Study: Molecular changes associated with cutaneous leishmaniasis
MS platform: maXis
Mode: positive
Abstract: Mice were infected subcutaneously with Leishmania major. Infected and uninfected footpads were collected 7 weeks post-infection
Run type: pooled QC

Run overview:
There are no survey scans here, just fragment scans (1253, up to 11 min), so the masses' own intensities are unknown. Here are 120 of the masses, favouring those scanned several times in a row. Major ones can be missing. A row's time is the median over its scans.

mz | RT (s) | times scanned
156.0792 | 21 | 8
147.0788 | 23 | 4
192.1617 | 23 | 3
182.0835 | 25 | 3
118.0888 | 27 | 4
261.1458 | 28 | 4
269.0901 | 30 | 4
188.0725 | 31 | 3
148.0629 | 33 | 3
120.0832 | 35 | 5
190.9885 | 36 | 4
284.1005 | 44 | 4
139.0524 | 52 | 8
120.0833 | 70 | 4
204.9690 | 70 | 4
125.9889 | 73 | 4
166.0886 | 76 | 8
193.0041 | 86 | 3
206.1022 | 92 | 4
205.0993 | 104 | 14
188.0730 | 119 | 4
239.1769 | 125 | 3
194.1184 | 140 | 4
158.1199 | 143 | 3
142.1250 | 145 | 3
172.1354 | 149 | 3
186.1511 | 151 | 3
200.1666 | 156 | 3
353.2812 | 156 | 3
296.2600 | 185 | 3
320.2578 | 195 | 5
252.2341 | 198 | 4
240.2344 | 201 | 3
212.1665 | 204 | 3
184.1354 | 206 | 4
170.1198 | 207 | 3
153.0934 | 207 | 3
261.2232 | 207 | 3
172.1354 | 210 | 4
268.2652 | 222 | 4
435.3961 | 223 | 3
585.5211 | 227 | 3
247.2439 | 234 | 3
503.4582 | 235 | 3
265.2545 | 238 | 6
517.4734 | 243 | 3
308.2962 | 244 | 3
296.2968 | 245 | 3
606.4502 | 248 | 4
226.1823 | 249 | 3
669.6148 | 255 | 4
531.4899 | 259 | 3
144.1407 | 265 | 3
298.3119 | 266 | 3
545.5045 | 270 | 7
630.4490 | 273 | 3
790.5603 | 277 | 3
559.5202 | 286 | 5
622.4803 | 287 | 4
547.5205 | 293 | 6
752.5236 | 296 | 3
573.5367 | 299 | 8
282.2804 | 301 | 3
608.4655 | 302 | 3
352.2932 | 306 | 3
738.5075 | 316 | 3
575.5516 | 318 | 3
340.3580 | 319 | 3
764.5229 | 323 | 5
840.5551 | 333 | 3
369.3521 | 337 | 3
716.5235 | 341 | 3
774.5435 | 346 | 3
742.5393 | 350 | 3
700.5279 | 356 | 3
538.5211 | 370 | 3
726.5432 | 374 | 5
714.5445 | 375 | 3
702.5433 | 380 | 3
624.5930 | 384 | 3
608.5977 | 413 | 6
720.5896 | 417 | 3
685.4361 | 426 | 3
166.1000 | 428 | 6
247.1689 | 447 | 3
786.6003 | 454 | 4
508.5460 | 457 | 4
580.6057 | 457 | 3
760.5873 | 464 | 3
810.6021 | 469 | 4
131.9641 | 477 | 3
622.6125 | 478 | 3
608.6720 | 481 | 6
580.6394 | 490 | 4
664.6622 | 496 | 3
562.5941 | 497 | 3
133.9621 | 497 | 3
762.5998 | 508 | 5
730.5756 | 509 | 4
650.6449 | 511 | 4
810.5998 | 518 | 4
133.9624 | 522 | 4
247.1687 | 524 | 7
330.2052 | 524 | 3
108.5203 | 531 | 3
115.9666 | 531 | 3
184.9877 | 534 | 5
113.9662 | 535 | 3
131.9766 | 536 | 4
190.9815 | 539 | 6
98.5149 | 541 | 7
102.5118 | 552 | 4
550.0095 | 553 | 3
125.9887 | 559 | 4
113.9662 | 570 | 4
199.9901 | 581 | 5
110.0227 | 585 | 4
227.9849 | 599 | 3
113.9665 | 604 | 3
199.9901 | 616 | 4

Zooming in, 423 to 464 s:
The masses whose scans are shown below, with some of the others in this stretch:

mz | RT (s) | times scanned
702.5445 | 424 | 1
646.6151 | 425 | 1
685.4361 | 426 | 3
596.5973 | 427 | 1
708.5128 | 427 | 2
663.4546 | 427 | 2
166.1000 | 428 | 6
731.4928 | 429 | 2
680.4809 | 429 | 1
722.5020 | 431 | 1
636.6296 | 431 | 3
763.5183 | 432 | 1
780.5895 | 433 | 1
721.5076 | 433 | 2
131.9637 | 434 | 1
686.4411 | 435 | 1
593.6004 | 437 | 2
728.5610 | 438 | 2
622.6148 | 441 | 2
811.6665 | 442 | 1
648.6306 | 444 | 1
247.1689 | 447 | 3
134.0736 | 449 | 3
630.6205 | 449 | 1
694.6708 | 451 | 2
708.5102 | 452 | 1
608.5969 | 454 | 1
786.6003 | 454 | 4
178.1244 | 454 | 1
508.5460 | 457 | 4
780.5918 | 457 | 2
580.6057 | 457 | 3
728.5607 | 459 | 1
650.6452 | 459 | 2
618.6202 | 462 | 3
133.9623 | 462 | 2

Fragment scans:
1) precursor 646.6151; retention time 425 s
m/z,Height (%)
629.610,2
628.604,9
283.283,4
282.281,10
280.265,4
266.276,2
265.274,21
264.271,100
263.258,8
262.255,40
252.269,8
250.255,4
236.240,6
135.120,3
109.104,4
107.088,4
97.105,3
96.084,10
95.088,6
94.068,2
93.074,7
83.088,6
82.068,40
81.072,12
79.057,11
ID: Lipid: Cer 42:3;O2 (C42H79NO3, [M+H]+).
Assigned peaks: 250.255 C17H32N+; 252.269 C17H34N+; 262.255 C18H32N+; 264.271 C18H34N+; 282.281 C18H36NO+; 628.604 C42H78NO2+ (loss of H2O)

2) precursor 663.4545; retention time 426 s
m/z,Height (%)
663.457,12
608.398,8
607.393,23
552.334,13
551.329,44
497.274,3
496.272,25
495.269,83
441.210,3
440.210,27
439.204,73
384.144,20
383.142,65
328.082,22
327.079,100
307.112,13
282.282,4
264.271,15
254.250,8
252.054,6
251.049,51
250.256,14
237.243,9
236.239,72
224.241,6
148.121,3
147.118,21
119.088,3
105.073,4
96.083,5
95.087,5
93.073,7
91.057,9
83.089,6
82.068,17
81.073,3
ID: Tentatively Tris(2,4-di-tert-butylphenyl)phosphate, CC(C)(C)c1ccc(OP(=O)(Oc2ccc(C(C)(C)C)cc2C(C)(C)C)Oc2ccc(C(C)(C)C)cc2C(C)(C)C)c(C(C)(C)C)c1 or a related isomer (C42H63O4P, [M+H]+). (p = 0.70). Likely class: Organic phosphoric acids and derivatives.
Assigned peaks: 147.118 C11H15+; 383.142 C22H24O4P+; 439.204 C26H32O4P+; 440.210 C26H33O4P+•; 495.269 C30H40O4P+; 551.329 C34H48O4P+; 607.393 C38H56O4P+ (loss of C4H8); 663.457 C42H64O4P+ (precursor)
Candidates for C42H63O4P [M+H]+, with the chance of each: Tris(2,4-di-tert-butylphenyl)phosphate, CC(C)(C)c1ccc(OP(=O)(Oc2ccc(C(C)(C)C)cc2C(C)(C)C)Oc2ccc(C(C)(C)C)cc2C(C)(C)C)c(C(C)(C)C)c1 36%; other 64%

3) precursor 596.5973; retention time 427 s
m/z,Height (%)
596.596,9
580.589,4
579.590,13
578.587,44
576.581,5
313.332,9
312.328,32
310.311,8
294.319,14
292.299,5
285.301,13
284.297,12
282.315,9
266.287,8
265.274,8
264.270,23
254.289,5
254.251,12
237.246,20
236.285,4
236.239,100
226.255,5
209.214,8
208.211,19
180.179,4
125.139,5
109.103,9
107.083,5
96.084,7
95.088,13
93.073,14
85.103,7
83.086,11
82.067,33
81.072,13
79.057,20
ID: Lipid Cer 38:0;O2 (C38H77NO3, [M+H]+); chains and positions are not fixed. (p = 0.93).
Assigned peaks: 83.086 C6H11+; 226.255 C15H32N+; 236.239 C16H30N+; 264.270 C18H34N+; 282.315 C19H40N+; 284.297 C18H38NO+; 292.299 C20H38N+; 310.311 C20H40NO+; 312.328 C20H42NO+; 578.587 C38H76NO2+ (loss of H2O); 596.596 C38H78NO3+ (precursor)

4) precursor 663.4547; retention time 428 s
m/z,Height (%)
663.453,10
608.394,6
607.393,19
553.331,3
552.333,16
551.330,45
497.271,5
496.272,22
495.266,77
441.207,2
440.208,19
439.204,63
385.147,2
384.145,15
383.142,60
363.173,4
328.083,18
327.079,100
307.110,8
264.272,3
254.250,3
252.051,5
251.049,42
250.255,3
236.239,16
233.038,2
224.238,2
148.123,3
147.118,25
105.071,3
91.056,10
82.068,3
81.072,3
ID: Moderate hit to Tris(2,4-di-tert-butylphenyl)phosphate, CC(C)(C)c1ccc(OP(=O)(Oc2ccc(C(C)(C)C)cc2C(C)(C)C)Oc2ccc(C(C)(C)C)cc2C(C)(C)C)c(C(C)(C)C)c1; C42H63O4P as [M+H]+. The formula is firmer than the structure. Belongs to Organic phosphoric acids and derivatives.
Assigned peaks: 383.142 C22H24O4P+; 439.204 C26H32O4P+; 495.266 C30H40O4P+; 551.330 C34H48O4P+; 607.393 C38H56O4P+ (loss of C4H8); 663.453 C42H64O4P+ (precursor)

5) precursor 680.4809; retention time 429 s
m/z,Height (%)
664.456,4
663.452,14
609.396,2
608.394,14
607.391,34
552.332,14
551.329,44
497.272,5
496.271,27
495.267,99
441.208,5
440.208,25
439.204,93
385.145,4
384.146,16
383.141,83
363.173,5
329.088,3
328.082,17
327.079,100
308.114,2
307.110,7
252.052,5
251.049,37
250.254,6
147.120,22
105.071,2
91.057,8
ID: Comes out with scan 2, and the two masses fit one molecule, C42H63O4P, as [M+H]+ there and [M+NH4]+ here. [M+NH4]+ of C42H63O4P, probably Tris(2,4-di-tert-butylphenyl)phosphate, CC(C)(C)c1ccc(OP(=O)(Oc2ccc(C(C)(C)C)cc2C(C)(C)C)Oc2ccc(C(C)(C)C)cc2C(C)(C)C)c(C(C)(C)C)c1. (p = 0.71). Likely class: Organic phosphoric acids and derivatives.
Assigned peaks: 250.254 C17H32N+; 383.141 C22H24O4P+; 439.204 C26H32O4P+; 495.267 C30H40O4P+; 551.329 C34H48O4P+; 607.391 C38H56O4P+ (loss of C4H11N); 663.452 C42H64O4P+ (loss of NH3)
Candidates for C42H63O4P [M+NH4]+, with the chance of each: Tris(2,4-di-tert-butylphenyl)phosphate, CC(C)(C)c1ccc(OP(=O)(Oc2ccc(C(C)(C)C)cc2C(C)(C)C)Oc2ccc(C(C)(C)C)cc2C(C)(C)C)c(C(C)(C)C)c1 71%; other 29%

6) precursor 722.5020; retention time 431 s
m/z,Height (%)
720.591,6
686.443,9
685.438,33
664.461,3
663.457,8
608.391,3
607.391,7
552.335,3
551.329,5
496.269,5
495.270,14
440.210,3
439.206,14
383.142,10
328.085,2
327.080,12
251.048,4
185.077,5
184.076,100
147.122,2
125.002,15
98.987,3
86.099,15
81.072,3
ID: Probably PC 29:1;O2, C37H72NO10P, as [M+H]+. (p = 0.85).
Assigned peaks: 184.076 C12H10NO+; 495.270 C23H44O9P+; 496.269 C22H43NO9P+; 663.457 C35H68O9P+ (loss of C2H5NO)

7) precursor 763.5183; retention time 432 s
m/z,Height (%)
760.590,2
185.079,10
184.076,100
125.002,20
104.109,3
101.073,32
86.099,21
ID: Tentative composition C39H76N2O10P+. Another ion of the same compound would help confirm this. (p = 0.51).
Assigned peaks: 184.076 C12H10NO+

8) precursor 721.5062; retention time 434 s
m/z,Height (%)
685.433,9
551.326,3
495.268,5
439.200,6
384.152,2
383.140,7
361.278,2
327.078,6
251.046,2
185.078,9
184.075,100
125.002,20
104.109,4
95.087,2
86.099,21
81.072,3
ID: Tentative composition C44H70N2O4P+. Another ion of the same compound would help confirm this. (p = 0.82).
Assigned peaks: 184.075 C12H10NO+; 495.268 C30H40O4P+

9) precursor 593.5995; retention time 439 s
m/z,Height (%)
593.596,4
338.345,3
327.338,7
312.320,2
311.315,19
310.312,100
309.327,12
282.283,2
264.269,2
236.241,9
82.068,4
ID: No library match. Formula candidates: C38H77N2O2+ 0.25.

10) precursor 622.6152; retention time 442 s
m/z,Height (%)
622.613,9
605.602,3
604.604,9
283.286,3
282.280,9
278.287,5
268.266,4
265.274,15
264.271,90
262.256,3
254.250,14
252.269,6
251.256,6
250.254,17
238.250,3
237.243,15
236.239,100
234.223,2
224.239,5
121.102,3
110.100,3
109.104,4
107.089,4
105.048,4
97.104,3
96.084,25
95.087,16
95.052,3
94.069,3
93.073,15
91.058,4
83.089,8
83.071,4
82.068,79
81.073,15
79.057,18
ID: Fragments are those of a ceramide. Mass fits Cer 40:1;O2, C40H79NO3, as [M+H]+.
Assigned peaks: 95.087 C7H11+; 224.239 C15H30N+; 236.239 C16H30N+; 250.254 C17H32N+; 252.269 C17H34N+; 254.250 C16H32NO+; 264.271 C18H34N+; 278.287 C19H36N+; 282.280 C18H36NO+; 604.604 C40H78NO2+ (loss of H2O); 622.613 C40H80NO3+ (precursor)

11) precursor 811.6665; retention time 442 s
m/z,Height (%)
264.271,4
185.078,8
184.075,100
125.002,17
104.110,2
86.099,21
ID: Lipid: SM 42:3;O2 (C47H91N2O6P, [M+H]+).
Assigned peaks: 184.075 C12H10NO+; 264.271 C18H34N+

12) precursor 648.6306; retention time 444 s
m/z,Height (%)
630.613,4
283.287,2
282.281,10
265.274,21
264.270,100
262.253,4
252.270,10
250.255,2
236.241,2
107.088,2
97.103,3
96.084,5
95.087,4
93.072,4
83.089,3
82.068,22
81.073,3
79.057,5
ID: The fragments point to ceramide: Cer 18:1;O2/24:1, C42H81NO3, [M+H]+.
Assigned peaks: 95.087 C7H11+; 252.270 C17H34N+; 264.270 C18H34N+; 282.281 C18H36NO+

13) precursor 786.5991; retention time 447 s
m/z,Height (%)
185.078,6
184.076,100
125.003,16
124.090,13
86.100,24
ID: PC 36:2, C44H84NO8P, [M+H]+; phosphatidylcholine by its class-specific fragments. Sum composition; the individual chains are not resolved.
Assigned peaks: 184.076 C12H10NO+

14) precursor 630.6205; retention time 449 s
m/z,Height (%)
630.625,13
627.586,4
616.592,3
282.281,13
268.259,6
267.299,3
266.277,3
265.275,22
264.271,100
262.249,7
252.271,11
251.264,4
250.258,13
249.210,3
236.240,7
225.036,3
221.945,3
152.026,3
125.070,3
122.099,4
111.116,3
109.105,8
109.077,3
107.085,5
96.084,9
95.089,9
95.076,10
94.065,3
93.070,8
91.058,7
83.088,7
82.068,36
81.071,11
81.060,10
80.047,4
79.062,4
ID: Elutes with scan 12, and together they fit one molecule, C42H81NO3, as [M+H]+ there and [M+H-H2O]+ here. [M+H-H2O]+ of Cer 18:1;O2/24:1, C42H81NO3 (rule-based lipid annotation).
Assigned peaks: 81.071 C6H9+; 93.070 C7H9+; 107.085 C8H11+; 252.271 C17H34N+; 264.271 C18H34N+; 282.281 C18H36NO+; 630.625 C42H80NO2+ (precursor)

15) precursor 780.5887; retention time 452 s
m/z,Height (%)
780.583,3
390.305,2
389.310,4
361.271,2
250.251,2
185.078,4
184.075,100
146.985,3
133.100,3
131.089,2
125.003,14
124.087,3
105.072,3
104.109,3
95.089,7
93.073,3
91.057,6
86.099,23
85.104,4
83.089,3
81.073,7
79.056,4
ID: Tentative composition C45H83NO7P+. (p = 0.88).
Assigned peaks: 184.075 C12H10NO+; 780.583 C45H83NO7P+ (precursor)

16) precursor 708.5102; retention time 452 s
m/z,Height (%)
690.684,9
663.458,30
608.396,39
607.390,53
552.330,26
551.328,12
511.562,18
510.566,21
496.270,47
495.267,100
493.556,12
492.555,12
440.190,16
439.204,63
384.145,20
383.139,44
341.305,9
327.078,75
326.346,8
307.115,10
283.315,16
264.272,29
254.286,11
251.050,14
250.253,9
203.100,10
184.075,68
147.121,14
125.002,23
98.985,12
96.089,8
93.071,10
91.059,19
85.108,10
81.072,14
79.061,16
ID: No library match. No formula scored well. Mass differences fit C2H7N to 663.458. Fragments with one fitting formula: 93.071 C7H9+.

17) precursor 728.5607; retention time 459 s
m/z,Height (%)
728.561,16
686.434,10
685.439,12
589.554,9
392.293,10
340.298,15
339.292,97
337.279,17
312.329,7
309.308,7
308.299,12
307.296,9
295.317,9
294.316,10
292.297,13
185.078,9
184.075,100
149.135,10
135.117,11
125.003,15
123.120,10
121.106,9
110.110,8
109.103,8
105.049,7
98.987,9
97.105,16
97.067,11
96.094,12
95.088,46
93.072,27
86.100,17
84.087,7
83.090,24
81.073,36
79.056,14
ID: Tentative composition C41H79NO7P+. (p = 0.88). Likely class: Glycerophospholipids.
Assigned peaks: 79.056 C6H7+; 135.117 C10H15+; 184.075 C12H10NO+; 294.316 C20H40N+; 312.329 C20H42NO+; 337.279 C24H35N+•; 339.292 C21H39O3+; 589.554 C39H73O3+; 728.561 C41H79NO7P+ (precursor)

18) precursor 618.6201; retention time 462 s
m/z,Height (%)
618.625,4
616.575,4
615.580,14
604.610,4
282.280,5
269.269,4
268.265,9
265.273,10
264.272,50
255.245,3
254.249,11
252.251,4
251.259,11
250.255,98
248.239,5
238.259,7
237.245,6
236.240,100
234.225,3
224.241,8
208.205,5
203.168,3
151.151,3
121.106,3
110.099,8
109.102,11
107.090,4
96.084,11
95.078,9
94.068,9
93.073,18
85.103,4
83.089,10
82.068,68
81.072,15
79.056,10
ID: Lipid Cer 41:1;O2 (C41H81NO3, [M+H-H2O]+); chains and positions are not fixed. (p = 0.91).
Assigned peaks: 109.102 C8H13+; 208.205 C14H26N+; 236.240 C16H30N+; 248.239 C17H30N+; 250.255 C17H32N+; 254.249 C16H32NO+; 268.265 C17H34NO+; 282.280 C18H36NO+; 618.625 C41H80NO2+ (precursor)

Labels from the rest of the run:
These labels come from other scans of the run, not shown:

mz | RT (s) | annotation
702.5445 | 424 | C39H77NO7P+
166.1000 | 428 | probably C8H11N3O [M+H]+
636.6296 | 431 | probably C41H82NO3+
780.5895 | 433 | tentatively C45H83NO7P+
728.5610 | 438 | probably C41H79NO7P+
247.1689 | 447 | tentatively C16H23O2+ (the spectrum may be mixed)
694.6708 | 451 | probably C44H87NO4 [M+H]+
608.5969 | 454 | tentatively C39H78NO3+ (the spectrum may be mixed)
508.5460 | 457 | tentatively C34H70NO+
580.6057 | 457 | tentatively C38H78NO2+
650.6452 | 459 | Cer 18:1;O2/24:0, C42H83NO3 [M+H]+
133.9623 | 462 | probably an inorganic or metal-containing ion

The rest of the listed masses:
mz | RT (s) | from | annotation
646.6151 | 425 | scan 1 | Cer 42:3;O2, C42H79NO3 [M+H]+
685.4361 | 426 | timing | probably [M+Na]+ of the molecule that gives 680.4809 (likely Tris(2,4-di-tert-butylphenyl)phosphate), usually a lab contaminant
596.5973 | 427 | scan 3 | Cer 38:0;O2, C38H77NO3 [M+H]+
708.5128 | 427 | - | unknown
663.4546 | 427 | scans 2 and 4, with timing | probably [M+H]+ of the molecule that gives 680.4809 (likely Tris(2,4-di-tert-butylphenyl)phosphate), usually a lab contaminant
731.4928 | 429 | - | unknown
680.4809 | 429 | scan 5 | likely Tris(2,4-di-tert-butylphenyl)phosphate, C42H63O4P [M+NH4]+, usually a lab contaminant
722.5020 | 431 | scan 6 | likely PC 29:1;O2, C37H72NO10P [M+H]+
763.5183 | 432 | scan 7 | tentatively C39H76N2O10P+
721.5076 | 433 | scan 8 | tentatively C44H70N2O4P+
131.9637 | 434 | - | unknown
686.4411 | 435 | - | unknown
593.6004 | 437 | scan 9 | unknown
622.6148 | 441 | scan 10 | Cer 40:1;O2, C40H79NO3 [M+H]+
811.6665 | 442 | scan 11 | SM 42:3;O2, C47H91N2O6P [M+H]+
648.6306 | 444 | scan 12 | Cer 18:1;O2/24:1, C42H81NO3 [M+H]+
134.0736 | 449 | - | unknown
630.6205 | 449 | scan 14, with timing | probably [M+H-H2O]+ of the molecule that gives 648.6306 (Cer 18:1;O2/24:1)
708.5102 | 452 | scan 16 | unknown
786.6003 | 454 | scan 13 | PC 36:2, C44H84NO8P [M+H]+
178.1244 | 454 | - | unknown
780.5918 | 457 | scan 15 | tentatively C45H83NO7P+
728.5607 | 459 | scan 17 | tentatively C41H79NO7P+
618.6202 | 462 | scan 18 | Cer 41:1;O2, C41H81NO3 [M+H-H2O]+

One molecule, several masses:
- At 429 s, 3 masses probably come from one molecule, likely Tris(2,4-di-tert-butylphenyl)phosphate (C42H63O4P), usually a lab contaminant: 680.4809 [M+NH4]+, 663.4546 [M+H]+ and 685.4361 [M+Na]+.
- At 444 s, 2 masses probably come from one molecule, Cer 18:1;O2/24:1 (C42H81NO3): 648.6306 [M+H]+ and 630.6205 [M+H-H2O]+.